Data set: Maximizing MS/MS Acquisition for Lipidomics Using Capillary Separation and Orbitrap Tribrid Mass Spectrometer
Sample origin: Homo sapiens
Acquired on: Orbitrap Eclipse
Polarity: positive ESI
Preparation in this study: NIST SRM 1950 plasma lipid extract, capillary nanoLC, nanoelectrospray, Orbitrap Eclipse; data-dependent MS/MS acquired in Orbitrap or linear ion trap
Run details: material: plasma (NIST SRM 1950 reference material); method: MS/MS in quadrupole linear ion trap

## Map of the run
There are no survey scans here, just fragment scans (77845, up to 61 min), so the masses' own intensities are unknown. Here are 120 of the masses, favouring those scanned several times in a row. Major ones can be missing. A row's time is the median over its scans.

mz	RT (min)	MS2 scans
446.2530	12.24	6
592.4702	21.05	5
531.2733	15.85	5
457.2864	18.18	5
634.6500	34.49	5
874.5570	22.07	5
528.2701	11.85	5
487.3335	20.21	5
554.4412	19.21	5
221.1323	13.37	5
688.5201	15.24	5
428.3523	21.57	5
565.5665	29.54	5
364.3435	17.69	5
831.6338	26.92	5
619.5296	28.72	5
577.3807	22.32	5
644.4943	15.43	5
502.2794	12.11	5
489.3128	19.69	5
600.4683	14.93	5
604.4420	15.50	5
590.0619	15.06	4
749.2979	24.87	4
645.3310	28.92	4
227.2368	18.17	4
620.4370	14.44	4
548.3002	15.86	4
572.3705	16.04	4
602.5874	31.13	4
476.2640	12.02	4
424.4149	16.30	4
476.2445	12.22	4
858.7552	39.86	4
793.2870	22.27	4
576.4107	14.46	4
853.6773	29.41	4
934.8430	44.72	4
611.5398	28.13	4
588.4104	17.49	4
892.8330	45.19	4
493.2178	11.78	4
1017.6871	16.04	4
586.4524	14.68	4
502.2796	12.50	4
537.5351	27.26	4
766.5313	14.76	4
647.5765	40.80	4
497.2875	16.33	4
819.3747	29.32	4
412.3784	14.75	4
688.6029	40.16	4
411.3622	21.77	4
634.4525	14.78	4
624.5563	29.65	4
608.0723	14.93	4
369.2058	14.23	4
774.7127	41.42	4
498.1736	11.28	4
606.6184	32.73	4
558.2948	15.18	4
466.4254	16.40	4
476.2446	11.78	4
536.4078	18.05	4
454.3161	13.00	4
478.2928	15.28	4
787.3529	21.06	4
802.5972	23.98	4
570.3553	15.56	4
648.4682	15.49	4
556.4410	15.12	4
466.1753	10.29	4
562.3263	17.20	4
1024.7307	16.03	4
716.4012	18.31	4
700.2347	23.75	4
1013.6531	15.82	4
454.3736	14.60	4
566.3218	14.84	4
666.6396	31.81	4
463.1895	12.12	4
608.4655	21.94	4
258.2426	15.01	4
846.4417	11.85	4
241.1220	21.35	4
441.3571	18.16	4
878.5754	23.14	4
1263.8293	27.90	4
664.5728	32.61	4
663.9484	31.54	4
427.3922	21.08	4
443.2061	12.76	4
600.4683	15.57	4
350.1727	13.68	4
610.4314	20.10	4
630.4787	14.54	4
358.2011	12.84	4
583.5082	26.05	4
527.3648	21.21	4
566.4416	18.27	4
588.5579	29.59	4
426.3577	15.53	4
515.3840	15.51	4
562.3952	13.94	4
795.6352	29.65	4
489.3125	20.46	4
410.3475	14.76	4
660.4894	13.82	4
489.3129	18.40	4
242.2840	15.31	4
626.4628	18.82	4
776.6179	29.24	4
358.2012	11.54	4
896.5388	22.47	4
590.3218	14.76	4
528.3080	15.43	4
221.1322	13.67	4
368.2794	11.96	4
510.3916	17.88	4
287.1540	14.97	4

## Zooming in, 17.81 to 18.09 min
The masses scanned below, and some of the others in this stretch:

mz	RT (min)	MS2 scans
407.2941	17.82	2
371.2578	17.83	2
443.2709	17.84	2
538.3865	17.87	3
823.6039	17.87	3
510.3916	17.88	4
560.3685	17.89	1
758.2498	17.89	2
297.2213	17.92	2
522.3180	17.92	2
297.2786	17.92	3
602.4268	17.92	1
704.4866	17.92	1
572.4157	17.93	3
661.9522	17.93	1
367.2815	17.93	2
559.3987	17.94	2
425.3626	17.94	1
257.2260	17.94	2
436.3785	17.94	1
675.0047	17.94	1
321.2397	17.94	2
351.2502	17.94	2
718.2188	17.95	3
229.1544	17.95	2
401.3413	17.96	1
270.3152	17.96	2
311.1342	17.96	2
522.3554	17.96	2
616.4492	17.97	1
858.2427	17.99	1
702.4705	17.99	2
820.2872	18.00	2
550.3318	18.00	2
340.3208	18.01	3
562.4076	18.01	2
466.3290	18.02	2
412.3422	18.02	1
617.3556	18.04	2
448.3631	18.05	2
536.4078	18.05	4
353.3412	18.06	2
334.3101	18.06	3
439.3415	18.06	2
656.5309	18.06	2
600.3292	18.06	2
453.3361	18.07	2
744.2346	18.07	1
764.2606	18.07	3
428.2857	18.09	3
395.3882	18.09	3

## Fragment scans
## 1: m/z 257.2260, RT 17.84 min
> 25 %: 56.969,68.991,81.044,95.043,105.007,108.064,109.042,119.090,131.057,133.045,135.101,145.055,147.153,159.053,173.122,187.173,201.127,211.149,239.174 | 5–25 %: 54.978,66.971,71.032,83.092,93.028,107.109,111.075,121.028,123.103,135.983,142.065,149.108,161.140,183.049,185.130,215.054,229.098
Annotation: Unknown.

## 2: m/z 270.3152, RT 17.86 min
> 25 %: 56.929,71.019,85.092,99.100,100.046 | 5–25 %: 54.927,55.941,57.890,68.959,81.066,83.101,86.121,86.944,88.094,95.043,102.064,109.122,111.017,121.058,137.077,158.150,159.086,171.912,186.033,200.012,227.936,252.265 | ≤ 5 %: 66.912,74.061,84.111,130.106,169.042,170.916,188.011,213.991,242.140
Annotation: Ion formula probably C18H40N+. Some main peaks are unassigned, so the spectrum may be mixed.

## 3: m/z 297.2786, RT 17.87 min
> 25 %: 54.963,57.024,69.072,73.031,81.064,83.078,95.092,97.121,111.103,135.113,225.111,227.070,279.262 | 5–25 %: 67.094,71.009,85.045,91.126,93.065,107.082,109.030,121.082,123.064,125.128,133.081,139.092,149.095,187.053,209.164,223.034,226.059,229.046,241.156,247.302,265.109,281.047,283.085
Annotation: Ion formula probably C19H37O2+. Some main peaks are unassigned, so the spectrum may be mixed.

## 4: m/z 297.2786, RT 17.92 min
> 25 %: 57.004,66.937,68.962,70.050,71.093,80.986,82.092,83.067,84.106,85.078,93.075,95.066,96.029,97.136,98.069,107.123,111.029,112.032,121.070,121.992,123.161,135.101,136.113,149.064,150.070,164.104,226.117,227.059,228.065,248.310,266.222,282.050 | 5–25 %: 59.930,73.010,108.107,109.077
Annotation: Composition C19H37O2+; not identified further. A better scan would help confirm this. Some main peaks are unassigned, so the spectrum may be mixed.

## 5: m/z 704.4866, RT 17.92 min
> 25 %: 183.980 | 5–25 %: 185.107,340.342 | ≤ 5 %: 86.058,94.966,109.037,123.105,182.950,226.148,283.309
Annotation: Ion formula probably C37H71NO9P+. A better scan would help confirm this.

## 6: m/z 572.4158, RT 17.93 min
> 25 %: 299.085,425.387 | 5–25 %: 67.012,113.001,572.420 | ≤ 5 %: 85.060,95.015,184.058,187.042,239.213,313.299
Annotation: Composition C31H58NO8+; not identified further. A better scan would help confirm this.

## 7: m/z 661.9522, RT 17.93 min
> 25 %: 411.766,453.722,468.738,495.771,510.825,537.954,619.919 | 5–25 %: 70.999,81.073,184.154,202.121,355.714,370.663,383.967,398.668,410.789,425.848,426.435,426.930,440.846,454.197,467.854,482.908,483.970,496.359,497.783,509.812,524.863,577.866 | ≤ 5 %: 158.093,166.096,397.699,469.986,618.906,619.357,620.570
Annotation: Likely inorganic or metal-containing ion.

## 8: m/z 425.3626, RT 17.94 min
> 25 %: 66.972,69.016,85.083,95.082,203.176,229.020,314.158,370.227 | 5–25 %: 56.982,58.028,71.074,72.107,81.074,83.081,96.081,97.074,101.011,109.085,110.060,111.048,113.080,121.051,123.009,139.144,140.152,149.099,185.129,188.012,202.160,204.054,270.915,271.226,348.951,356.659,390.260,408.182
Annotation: No confident match or formula.

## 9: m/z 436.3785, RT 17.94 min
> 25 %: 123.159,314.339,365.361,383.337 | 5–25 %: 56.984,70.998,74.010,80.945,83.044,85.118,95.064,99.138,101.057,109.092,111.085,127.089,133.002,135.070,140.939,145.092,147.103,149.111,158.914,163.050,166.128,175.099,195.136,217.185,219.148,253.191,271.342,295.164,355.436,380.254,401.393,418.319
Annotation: Ion formula probably C27H50NO3+.

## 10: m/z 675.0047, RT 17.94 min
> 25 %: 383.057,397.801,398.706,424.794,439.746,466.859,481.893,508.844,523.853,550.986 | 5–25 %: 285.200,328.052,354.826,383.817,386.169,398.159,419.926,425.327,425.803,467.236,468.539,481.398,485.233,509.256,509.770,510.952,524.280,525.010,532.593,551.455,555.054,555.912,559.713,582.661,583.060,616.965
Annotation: Likely inorganic or metal-containing ion.

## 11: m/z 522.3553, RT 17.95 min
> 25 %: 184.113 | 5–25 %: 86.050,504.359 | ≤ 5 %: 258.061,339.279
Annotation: Ion formula probably C26H53NO7P+. A better scan would help confirm this.

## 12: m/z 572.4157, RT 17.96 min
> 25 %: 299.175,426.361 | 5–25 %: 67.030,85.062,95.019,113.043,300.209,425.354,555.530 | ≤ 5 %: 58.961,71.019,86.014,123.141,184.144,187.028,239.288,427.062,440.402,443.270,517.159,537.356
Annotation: Composition C31H58NO8+; not identified further. A better scan would help confirm this.

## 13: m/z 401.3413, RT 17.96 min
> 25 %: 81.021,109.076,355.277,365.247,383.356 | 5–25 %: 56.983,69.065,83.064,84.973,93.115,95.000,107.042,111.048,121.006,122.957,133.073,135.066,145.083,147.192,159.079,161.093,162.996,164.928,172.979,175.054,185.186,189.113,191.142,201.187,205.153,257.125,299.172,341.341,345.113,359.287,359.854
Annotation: No annotation.

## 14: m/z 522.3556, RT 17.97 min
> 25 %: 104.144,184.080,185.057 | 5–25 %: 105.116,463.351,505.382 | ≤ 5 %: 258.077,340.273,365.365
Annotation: Ion formula probably C26H53NO7P+.

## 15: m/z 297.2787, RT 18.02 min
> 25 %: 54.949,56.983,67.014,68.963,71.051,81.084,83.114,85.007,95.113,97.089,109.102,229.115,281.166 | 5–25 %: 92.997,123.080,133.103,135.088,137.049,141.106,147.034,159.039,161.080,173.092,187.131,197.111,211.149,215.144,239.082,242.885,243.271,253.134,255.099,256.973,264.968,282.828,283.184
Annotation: Composition C19H37O2+; not identified further. A better scan would help confirm this. Some main peaks are unassigned, so the spectrum may be mixed.

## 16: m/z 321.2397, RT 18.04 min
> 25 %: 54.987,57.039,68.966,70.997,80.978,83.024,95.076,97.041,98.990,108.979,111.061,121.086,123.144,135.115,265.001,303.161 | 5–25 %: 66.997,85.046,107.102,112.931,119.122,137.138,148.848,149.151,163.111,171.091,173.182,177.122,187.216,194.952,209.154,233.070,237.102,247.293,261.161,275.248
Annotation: No confident match or formula.

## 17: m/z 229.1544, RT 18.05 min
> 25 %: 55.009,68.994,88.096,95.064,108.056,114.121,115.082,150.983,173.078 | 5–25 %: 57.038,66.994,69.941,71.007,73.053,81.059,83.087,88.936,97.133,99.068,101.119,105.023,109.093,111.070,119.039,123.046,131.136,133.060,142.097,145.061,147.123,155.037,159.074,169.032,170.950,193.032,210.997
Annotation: Ion formula probably C11H21N2O3+. A better scan would help confirm this.

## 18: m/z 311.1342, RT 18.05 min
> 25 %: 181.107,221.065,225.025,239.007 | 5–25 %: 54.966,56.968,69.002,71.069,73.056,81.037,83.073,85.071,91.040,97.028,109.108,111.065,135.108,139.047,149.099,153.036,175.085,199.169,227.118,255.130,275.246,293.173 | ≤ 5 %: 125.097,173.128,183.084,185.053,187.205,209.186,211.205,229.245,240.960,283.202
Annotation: Likely siloxane background ion. A better scan would help confirm this.

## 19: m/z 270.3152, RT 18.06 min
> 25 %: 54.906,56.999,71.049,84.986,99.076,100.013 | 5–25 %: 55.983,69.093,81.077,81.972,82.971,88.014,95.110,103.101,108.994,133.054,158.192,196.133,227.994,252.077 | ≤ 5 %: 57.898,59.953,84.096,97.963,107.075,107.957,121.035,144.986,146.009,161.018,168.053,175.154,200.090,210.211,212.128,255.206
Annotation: Ion formula probably C18H40N+. Some main peaks are unassigned, so the spectrum may be mixed.

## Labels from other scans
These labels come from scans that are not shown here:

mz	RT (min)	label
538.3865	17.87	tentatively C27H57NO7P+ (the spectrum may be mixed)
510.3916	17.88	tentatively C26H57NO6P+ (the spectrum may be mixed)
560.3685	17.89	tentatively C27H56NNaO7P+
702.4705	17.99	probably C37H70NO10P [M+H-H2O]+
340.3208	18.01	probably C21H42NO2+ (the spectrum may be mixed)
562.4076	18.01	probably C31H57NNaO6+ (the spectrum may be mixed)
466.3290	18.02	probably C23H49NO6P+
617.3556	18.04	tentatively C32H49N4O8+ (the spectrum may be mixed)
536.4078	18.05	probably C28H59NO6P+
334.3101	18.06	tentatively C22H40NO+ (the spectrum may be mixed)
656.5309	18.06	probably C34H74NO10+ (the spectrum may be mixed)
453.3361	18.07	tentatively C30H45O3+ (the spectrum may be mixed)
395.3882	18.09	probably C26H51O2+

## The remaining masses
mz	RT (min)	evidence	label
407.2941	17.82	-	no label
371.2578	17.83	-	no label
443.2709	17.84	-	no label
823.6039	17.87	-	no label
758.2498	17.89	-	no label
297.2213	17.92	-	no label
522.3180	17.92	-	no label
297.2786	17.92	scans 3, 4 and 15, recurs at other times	tentatively C19H37O2+ (the spectrum may be mixed) (perhaps background, or a peak's tail)
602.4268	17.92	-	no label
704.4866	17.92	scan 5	tentatively C37H71NO9P+
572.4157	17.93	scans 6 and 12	probably C31H58NO8+
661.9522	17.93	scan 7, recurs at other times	probably an inorganic or metal-containing ion (perhaps background, or a peak's tail)
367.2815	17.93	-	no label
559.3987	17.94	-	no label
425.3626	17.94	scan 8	no label
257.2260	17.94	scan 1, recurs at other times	no label (perhaps background, or a peak's tail)
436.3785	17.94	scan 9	tentatively C27H50NO3+
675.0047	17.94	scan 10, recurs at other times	probably an inorganic or metal-containing ion (perhaps background, or a peak's tail)
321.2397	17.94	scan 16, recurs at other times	no label (perhaps background, or a peak's tail)
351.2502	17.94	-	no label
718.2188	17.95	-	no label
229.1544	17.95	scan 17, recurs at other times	tentatively C11H21N2O3+ (perhaps background, or a peak's tail)
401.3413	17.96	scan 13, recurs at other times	no label (perhaps background, or a peak's tail)
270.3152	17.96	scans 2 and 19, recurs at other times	tentatively C18H40N+ (the spectrum may be mixed) (perhaps background, or a peak's tail)
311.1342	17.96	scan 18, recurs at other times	probably a siloxane background ion (perhaps background, or a peak's tail)
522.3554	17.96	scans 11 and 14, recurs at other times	tentatively C26H53NO7P+ (perhaps background, or a peak's tail)
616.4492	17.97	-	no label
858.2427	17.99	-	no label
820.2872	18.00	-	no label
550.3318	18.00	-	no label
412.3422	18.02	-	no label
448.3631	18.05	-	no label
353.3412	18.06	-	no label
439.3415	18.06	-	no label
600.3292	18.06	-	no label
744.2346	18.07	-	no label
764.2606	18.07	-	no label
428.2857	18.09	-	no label